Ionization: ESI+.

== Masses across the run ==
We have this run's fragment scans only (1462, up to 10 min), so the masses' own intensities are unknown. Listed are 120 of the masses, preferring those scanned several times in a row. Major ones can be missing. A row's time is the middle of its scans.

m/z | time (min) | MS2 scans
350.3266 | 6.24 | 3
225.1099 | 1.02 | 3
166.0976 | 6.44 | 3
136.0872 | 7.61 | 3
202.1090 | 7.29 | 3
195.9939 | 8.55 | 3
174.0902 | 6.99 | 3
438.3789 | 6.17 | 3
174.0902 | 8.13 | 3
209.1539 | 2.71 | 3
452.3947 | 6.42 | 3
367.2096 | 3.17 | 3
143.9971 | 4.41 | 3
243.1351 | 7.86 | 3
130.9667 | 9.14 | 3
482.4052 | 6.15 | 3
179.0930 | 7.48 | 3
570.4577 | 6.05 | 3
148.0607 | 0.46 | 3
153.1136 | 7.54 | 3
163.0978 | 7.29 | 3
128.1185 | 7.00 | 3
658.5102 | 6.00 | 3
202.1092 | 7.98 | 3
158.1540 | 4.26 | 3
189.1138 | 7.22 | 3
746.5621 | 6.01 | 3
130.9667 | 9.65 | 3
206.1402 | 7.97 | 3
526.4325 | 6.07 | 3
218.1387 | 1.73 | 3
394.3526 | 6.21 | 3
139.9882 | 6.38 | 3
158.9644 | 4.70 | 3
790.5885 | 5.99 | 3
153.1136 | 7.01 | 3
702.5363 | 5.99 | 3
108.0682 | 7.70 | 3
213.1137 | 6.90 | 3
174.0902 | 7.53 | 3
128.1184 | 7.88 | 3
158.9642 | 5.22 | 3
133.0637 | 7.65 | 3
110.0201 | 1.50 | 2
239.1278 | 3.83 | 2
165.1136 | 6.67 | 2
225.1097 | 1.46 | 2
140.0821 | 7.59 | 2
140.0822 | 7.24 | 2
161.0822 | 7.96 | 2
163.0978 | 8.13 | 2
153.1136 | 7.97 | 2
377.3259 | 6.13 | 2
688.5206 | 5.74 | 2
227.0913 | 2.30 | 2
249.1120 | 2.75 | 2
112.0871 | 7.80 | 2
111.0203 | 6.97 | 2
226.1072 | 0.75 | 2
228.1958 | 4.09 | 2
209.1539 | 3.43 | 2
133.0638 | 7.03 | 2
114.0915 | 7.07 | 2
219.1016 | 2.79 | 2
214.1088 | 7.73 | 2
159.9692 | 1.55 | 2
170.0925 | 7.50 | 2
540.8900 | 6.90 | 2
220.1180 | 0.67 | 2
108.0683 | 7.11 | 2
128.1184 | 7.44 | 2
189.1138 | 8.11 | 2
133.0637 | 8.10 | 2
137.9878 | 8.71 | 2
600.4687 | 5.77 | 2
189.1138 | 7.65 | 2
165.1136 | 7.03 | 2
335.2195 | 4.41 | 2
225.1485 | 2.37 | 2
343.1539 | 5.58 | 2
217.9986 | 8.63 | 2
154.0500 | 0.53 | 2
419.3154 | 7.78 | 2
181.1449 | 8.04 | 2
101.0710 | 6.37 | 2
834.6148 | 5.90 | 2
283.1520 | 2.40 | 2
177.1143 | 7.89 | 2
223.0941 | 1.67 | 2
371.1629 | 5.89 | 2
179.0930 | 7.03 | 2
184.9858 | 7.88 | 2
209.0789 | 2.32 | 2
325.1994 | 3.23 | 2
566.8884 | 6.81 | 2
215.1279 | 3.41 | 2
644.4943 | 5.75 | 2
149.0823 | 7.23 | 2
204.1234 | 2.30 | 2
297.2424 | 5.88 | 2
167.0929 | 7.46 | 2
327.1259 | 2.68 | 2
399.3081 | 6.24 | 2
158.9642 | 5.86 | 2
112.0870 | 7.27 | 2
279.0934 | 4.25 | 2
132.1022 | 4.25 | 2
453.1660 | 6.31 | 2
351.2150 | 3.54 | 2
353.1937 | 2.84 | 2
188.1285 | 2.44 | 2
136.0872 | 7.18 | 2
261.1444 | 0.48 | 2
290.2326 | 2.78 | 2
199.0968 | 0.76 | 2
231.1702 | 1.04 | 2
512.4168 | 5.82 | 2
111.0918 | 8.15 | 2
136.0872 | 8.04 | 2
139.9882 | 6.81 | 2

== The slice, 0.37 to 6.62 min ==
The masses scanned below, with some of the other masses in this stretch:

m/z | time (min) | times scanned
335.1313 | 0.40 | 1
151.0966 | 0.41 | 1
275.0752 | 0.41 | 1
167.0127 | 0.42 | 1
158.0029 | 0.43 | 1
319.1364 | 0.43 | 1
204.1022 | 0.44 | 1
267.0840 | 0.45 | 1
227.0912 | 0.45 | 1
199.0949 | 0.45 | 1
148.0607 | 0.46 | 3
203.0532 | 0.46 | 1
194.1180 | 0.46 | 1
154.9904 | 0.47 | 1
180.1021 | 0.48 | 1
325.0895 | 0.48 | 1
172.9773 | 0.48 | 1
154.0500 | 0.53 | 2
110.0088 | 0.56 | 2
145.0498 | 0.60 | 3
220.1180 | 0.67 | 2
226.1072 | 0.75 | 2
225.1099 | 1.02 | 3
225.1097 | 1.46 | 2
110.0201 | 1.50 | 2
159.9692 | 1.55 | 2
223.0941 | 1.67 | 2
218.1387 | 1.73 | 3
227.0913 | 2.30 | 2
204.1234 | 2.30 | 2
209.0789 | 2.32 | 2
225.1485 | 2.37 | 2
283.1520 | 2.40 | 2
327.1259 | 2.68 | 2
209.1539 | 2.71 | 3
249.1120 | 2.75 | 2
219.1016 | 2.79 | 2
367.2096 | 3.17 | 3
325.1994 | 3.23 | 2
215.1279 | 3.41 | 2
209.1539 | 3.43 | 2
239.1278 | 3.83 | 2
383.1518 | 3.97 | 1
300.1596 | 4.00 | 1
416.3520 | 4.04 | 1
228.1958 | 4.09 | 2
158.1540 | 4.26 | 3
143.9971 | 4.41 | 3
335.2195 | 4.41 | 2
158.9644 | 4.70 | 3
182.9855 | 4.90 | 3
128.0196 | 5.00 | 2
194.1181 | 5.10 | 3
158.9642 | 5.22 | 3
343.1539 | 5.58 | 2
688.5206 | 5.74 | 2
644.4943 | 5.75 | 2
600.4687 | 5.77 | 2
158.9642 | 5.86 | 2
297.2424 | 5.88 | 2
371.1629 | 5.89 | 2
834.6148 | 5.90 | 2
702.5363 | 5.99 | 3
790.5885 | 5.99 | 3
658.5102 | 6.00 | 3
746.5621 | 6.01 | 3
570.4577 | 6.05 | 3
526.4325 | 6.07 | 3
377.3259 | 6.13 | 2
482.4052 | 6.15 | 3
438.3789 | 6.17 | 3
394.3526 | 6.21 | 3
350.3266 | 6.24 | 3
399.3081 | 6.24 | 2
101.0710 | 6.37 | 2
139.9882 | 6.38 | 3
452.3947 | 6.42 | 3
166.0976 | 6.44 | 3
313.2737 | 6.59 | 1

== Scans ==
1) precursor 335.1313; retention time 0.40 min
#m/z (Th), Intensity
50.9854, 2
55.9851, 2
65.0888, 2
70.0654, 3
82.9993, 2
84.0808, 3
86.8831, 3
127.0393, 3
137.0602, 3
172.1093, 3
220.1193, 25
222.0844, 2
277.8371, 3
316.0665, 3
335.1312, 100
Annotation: Low-mass fragments fit 137.0602 C8H9O2+, 127.0393 C6H7O3+, 84.0808 C5H10N+, 70.0654 C4H8N+.

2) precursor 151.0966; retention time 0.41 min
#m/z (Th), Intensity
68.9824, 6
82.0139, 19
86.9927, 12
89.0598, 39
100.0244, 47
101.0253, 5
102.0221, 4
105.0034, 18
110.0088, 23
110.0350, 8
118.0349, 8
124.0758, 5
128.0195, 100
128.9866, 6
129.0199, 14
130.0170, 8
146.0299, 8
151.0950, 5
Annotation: Composition C6H15O4+; not identified further. Much of the strong signal is not assigned to this ion.

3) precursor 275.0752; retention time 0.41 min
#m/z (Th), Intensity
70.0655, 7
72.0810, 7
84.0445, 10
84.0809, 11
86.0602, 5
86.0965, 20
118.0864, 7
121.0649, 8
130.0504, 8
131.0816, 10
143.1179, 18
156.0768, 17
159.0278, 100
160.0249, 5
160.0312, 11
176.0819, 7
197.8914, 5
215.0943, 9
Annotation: [M+Na]+ of C10H12N4O4; a weak lead is Deoxyinosine, O=c1[nH]cnc2c1ncn2C1CC(O)C(CO)O1 or something close to it. Likely class: Purine nucleosides.
Ranked candidates for C10H12N4O4 [M+Na]+: Deoxyinosine, O=c1[nH]cnc2c1ncn2C1CC(O)C(CO)O1 0.40 | other 0.60
Assigned peaks: 176.0819 = C9H10N3O+ (loss of CH2NNaO3) | 159.0278 = C5H4N4NaO+ (loss of C5H8O3) | 156.0768 = C6H10N3O2+ (loss of C4H2NNaO2) | 130.0504 = C5H8NO3+ (loss of C5H4N3NaO) | 121.0649 = C8H9O+ (loss of C2H3N4NaO3) | 86.0602 = C4H8NO+ (loss of C6H4N3NaO3) | 84.0809 = C5H10N+ (loss of C5H2N3NaO4) | 84.0445 = C4H6NO+ (loss of C6H6N3NaO3) | 72.0810 = C4H10N+ | 70.0655 = C4H8N+

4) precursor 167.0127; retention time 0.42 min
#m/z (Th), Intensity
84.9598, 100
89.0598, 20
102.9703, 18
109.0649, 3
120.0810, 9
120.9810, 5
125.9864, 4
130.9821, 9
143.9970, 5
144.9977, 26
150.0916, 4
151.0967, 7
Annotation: Likely inorganic or metal-containing ion.

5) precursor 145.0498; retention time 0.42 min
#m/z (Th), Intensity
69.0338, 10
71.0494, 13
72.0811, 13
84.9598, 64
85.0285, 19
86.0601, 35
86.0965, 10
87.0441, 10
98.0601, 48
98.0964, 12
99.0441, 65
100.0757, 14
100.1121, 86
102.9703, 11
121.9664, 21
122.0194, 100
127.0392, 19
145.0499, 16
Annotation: Neutral losses: H2O to 127.0392, CH2O2 to 99.0441, C2H4O2 to 85.0285, C2H2O3 to 71.0494. Low-mass fragments fit 127.0392 C6H7O3+, 99.0441 C5H7O2+, 87.0441 C4H7O2+, 85.0285 C4H5O2+, 71.0494 C4H7O+, 69.0338 C4H5O+.

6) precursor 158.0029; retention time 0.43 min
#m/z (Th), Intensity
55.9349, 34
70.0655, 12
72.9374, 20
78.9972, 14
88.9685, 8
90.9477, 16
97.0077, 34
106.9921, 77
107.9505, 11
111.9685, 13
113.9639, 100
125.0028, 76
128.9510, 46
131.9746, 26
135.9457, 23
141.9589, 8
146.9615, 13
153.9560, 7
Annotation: Likely inorganic or metal-containing ion.

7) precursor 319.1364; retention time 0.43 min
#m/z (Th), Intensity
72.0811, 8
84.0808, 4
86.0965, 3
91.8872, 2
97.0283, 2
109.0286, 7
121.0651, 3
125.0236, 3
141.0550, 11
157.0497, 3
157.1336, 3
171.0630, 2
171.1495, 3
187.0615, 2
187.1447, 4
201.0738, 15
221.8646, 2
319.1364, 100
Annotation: Low-mass fragments fit 171.1495 C9H19N2O+, 157.1336 C8H17N2O+, 141.0550 C7H9O3+, 125.0236 C6H5O3+, 121.0651 C8H9O+, 109.0286 C6H5O2+, 97.0283 C5H5O2+, 86.0965 C5H12N+, 84.0808 C5H10N+, 72.0811 C4H10N+.

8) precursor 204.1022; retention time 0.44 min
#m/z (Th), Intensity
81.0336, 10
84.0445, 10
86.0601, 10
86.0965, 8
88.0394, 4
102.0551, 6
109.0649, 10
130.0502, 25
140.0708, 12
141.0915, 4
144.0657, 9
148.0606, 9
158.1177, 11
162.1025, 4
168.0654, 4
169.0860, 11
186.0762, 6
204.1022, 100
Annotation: Ion formula probably C12H14NO2+. This scan alone may not settle the call.

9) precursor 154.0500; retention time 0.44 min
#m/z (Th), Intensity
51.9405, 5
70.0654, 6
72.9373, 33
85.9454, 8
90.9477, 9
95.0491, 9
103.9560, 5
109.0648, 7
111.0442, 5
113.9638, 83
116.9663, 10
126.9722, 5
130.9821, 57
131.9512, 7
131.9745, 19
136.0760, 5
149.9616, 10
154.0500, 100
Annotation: Ion formula probably C7H8NO3+. Much of the strong signal is not assigned to this ion.

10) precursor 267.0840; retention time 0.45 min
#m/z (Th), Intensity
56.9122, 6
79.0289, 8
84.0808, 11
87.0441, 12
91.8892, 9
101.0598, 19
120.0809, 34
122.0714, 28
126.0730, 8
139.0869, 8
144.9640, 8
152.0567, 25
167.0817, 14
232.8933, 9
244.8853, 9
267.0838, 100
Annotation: Tentative formulas, best first: C9H11N6O4+, score 0.25. Low-mass fragments fit 122.0714 C6H8N3+, 120.0809 C8H10N+, 101.0598 C5H9O2+, 87.0441 C4H7O2+, 84.0808 C5H10N+, 79.0289 C4H3N2+.

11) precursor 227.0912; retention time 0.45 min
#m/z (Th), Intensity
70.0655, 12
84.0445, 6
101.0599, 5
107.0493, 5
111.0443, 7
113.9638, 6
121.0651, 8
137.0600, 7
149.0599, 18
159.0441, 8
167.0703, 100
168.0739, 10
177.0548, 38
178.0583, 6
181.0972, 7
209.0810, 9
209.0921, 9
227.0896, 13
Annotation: Neutral losses: C2H4O2 to 167.0703. Low-mass fragments fit 137.0600 C8H9O2+, 121.0651 C8H9O+, 111.0443 C6H7O2+, 107.0493 C7H7O+, 84.0445 C4H6NO+, 70.0655 C4H8N+.

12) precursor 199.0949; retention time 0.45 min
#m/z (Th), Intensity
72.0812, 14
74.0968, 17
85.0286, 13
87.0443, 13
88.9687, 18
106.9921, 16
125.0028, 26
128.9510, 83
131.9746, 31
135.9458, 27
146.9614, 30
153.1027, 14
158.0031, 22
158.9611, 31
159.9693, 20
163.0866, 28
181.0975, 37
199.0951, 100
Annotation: Low-mass fragments fit 153.1027 C8H13N2O+, 87.0443 C4H7O2+, 85.0286 C4H5O2+.

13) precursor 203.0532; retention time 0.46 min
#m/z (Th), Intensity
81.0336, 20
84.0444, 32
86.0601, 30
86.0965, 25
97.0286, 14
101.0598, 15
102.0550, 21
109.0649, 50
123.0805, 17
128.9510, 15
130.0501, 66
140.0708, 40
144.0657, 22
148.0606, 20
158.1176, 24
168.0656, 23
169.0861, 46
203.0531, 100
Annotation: Low-mass fragments fit 130.0501 C5H8NO3+, 101.0598 C5H9O2+, 97.0286 C5H5O2+, 84.0444 C4H6NO+, 81.0336 C5H5O+.

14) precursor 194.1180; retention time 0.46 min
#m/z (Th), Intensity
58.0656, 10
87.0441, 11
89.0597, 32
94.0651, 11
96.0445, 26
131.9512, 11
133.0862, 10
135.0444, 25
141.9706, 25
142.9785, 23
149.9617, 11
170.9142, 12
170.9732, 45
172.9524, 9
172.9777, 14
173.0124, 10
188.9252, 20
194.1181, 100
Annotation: Ion formula probably C11H16NO2+.

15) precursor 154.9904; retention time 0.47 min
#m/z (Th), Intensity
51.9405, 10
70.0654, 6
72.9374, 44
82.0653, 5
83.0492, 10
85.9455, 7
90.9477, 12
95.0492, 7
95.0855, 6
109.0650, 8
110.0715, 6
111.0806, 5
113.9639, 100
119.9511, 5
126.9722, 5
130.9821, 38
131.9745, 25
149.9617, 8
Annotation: Likely inorganic or metal-containing ion.

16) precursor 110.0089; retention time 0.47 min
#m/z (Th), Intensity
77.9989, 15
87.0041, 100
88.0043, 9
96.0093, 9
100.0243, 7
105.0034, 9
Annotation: Reads as magnesium adduct ion (MgC3H4NO2+).

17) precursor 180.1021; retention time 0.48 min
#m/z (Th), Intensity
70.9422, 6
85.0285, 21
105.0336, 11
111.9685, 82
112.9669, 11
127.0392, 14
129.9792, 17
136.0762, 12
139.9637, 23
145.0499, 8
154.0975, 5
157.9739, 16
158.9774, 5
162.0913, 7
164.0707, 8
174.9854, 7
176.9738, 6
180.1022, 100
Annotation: Composition C10H14NO2+; not identified further. This scan alone may not settle the call. Much of the strong signal is not assigned to this ion.

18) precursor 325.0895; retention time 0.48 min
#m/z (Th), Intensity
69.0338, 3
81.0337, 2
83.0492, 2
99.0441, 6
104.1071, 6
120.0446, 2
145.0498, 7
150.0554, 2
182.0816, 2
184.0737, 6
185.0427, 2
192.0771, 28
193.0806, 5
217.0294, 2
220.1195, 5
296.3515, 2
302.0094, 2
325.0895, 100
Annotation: Ion formula probably C13H18NaO8+. This scan alone may not settle the call.

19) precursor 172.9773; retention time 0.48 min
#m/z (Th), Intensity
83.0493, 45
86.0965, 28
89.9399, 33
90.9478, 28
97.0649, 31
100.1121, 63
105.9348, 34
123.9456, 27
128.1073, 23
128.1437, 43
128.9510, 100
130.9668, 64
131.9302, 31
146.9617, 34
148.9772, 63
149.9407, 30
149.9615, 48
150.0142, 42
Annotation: Likely inorganic or metal-containing ion.

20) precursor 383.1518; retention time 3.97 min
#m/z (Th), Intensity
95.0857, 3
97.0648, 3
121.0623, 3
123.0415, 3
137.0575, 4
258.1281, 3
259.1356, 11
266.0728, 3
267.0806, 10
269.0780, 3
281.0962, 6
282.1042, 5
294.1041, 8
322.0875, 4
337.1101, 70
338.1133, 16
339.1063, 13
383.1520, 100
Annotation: Likely formula C22H23ClN2O2 ([M+H]+, ion C22H24ClN2O2+). Likely class: Benzazepines.
Assigned peaks: 383.1520 = precursor | 337.1101 = C20H18ClN2O+ (loss of C2H6O) | 294.1041 = C19H17ClN+ (loss of C3H7NO2) | 282.1042 = C18H17ClN+ (loss of C4H7NO2) | 267.0806 = C17H14ClN+• | 266.0728 = C17H13ClN+ (loss of C5H11NO2) | 259.1356 = C19H17N+• | 258.1281 = C19H16N+ (loss of C3H8ClNO2) | 97.0648 = C6H9O+

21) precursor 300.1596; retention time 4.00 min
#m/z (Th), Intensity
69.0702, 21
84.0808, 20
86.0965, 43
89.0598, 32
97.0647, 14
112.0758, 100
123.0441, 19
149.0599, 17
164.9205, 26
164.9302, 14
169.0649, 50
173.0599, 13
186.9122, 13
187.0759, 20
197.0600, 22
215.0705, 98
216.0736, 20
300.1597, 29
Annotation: Likely formula C18H21NO3 ([M+H]+, ion C18H22NO3+).
Ranked candidates for C18H21NO3 [M+H]+: O=C(C=CC=CC=Cc1ccc(O)c(O)c1)N1CCCCC1 0.44 | O=C(CC=CC=Cc1ccc2c(c1)OCO2)N1CCCCC1 0.04 | other 0.52
Assigned peaks: 300.1597 = precursor | 215.0705 = C13H11O3+ (loss of C5H11N) | 197.0600 = C13H9O2+ (loss of C5H13NO) | 187.0759 = C12H11O2+ (loss of C6H11NO) | 173.0599 = C11H9O2+ (loss of C7H13NO) | 169.0649 = C12H9O+ (loss of C6H13NO2) | 149.0599 = C9H9O2+ (loss of C9H13NO) | 123.0441 = C7H7O2+ (loss of C11H15NO) | 112.0758 = C6H10NO+ (loss of C12H12O2) | 97.0647 = C6H9O+ | 86.0965 = C5H12N+ | 84.0808 = C5H10N+ | 69.0702 = C5H9+

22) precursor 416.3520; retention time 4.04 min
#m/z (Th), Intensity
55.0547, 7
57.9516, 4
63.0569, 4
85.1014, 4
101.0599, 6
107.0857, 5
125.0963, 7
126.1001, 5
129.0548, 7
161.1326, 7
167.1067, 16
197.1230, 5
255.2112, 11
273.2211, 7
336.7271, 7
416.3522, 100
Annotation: Composition C27H46NO2+; not identified further. Likely class: Steroids and steroid derivatives.
Assigned peaks: 416.3522 = precursor | 273.2211 = C19H29O+ (loss of C8H17NO) | 255.2112 = C19H27+ (loss of C8H19NO2) | 167.1067 = C10H15O2+ | 161.1326 = C12H17+ | 125.0963 = C8H13O+ | 107.0857 = C8H11+ | 101.0599 = C5H9O2+ | 85.1014 = C6H13+ | 55.0547 = C4H7+

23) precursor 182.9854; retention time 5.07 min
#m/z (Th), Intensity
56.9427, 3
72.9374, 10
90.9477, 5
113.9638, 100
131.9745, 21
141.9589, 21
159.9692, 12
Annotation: Likely inorganic or metal-containing ion.

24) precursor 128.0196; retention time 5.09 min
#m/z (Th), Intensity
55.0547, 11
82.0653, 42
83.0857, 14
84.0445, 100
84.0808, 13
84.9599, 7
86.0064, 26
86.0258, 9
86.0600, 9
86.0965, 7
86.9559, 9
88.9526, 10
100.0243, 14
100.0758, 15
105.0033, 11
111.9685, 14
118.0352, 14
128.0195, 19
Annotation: Neutral losses: CO to 100.0243.

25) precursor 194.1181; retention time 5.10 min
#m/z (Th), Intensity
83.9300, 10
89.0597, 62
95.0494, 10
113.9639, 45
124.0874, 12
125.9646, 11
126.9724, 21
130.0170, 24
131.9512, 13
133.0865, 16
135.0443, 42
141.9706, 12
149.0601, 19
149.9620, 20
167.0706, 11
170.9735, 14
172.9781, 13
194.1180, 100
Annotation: Composition C11H16NO2+; not identified further. This scan alone may not settle the call.

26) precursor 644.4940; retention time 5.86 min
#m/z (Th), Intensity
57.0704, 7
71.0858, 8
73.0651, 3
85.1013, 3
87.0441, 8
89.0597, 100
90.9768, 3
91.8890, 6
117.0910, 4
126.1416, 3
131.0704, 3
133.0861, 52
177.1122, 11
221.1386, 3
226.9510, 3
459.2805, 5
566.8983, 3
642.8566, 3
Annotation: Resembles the [M+NH4]+ spectrum of Polidocanol (CCCCCCCCCCCCOCCOCCOCCOCCOCCOCCOCCOCCOCCO, m/z 600.4681); the precursor differs by +C2H4O. So [M+NH4]+ of C32H66O11. The formula is firmer than the structure.
Assigned peaks: 459.2805 = C20H43O11+ (loss of C12H27N) | 221.1386 = C10H21O5+ | 177.1122 = C8H17O4+ | 133.0861 = C6H13O3+ | 131.0704 = C6H11O3+ | 117.0910 = C6H13O2+ | 89.0597 = C4H9O2+ | 87.0441 = C4H7O2+ | 85.1013 = C6H13+ | 73.0651 = C4H9O+ | 71.0858 = C5H11+ | 57.0704 = C4H9+

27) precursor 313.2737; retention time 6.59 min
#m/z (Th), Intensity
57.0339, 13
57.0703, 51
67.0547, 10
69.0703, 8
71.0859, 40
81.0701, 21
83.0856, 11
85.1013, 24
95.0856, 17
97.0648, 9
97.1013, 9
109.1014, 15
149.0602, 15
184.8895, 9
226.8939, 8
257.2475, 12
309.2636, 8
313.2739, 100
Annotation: Composition C19H37O3+; not identified further. Likely class: Glycerolipids.
Assigned peaks: 313.2739 = precursor | 257.2475 = C16H33O2+ (loss of C3H4O) | 109.1014 = C8H13+ | 97.1013 = C7H13+ | 97.0648 = C6H9O+ | 95.0856 = C7H11+ | 85.1013 = C6H13+ | 83.0856 = C6H11+ | 81.0701 = C6H9+ | 71.0859 = C5H11+ | 69.0703 = C5H9+ | 67.0547 = C5H7+ | 57.0703 = C4H9+ | 57.0339 = C3H5O+

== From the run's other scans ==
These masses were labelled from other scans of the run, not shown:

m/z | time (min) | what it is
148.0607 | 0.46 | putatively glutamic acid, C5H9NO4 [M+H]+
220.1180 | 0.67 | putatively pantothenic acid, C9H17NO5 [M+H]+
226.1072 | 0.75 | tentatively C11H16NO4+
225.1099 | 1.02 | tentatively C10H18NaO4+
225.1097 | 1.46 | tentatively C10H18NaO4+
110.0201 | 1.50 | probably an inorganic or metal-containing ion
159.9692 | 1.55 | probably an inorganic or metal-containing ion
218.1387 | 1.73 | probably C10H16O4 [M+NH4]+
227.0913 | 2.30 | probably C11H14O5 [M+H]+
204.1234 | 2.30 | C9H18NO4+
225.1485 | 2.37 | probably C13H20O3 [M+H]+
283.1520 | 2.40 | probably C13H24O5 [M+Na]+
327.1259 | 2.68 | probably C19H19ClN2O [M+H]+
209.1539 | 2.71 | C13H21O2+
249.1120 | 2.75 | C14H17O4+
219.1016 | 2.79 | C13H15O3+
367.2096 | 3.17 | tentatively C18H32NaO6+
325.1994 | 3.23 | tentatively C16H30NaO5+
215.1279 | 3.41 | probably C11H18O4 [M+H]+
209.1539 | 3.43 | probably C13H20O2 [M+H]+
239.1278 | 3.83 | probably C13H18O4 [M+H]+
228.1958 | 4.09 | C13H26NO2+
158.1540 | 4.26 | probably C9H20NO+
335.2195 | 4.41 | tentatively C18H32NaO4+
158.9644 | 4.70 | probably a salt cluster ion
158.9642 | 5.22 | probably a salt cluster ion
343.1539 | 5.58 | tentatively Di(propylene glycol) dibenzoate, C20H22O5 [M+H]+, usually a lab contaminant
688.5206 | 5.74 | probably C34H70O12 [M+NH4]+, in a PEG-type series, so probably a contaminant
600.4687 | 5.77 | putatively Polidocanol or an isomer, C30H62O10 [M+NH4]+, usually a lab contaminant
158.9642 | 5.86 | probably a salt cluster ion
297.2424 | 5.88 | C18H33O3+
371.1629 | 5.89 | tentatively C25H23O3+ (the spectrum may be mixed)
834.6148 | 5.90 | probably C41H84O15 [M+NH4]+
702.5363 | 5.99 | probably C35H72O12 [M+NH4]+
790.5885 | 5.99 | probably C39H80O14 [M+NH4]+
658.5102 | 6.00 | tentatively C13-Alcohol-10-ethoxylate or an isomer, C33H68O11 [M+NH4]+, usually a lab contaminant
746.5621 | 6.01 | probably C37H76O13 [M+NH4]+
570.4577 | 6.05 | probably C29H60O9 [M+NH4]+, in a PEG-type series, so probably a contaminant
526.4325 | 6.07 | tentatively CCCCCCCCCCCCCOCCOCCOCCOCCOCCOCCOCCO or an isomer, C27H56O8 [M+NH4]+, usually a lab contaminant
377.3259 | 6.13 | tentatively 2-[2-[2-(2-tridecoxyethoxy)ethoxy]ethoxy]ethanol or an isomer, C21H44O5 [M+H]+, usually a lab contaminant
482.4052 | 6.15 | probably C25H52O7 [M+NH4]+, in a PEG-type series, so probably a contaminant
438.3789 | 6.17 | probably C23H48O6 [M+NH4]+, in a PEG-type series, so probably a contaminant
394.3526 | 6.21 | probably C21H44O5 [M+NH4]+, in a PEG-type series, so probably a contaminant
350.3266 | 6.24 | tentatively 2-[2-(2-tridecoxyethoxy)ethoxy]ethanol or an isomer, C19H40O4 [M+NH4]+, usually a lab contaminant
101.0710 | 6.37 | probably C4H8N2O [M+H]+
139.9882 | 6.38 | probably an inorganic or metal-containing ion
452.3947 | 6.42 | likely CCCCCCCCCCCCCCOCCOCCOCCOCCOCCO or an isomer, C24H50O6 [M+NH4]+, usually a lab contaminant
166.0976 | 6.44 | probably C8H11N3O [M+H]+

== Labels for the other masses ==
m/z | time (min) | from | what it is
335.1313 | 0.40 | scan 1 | unassigned
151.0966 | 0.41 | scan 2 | probably C6H15O4+ (the spectrum may be mixed)
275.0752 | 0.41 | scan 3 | tentatively Deoxyinosine or an isomer, C10H12N4O4 [M+Na]+
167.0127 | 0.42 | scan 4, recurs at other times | probably an inorganic or metal-containing ion (perhaps background, or a peak's tail)
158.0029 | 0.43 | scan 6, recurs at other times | probably an inorganic or metal-containing ion (perhaps background, or a peak's tail)
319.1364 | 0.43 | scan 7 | unassigned
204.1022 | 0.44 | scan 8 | tentatively C12H14NO2+
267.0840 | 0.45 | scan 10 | unassigned
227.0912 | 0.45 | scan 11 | unassigned
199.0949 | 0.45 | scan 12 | unassigned
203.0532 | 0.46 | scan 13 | unassigned
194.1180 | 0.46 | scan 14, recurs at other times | tentatively C11H16NO2+ (perhaps background, or a peak's tail)
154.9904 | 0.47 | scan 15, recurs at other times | probably an inorganic or metal-containing ion (perhaps background, or a peak's tail)
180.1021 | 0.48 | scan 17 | probably C10H14NO2+ (the spectrum may be mixed)
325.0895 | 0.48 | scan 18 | tentatively C13H18NaO8+
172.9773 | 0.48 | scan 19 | probably an inorganic or metal-containing ion
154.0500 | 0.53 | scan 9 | tentatively C7H8NO3+ (the spectrum may be mixed)
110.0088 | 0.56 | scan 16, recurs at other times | probably a magnesium adduct ion (perhaps background, or a peak's tail)
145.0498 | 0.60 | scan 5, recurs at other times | unassigned (perhaps background, or a peak's tail)
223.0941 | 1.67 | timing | probably [M+Na]+ of the molecule that gives 218.1387 (C10H16O4)
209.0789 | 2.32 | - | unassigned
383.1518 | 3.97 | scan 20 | probably C22H23ClN2O2 [M+H]+
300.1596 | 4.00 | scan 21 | probably C18H21NO3 [M+H]+
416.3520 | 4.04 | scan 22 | C27H46NO2+
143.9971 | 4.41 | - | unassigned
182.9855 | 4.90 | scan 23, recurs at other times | probably an inorganic or metal-containing ion (perhaps background, or a peak's tail)
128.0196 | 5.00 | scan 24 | unassigned
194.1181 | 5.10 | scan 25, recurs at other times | probably C11H16NO2+ (perhaps background, or a peak's tail)
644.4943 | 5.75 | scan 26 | probably C32H66O11 [M+NH4]+, in a PEG-type series, so probably a contaminant
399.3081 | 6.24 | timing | probably [M+Na]+ of the molecule that gives 394.3526 (C21H44O5), in a PEG-type series, so probably a contaminant
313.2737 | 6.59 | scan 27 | C19H37O3+

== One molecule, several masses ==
- At 1.73 min, 2 masses probably come from one molecule, C10H16O4: 218.1387 [M+NH4]+ and 223.0941 [M+Na]+.
- At 6.21 min, 2 masses probably come from one molecule, C21H44O5, in a PEG-type series, so probably a contaminant: 394.3526 [M+NH4]+ and 399.3081 [M+Na]+.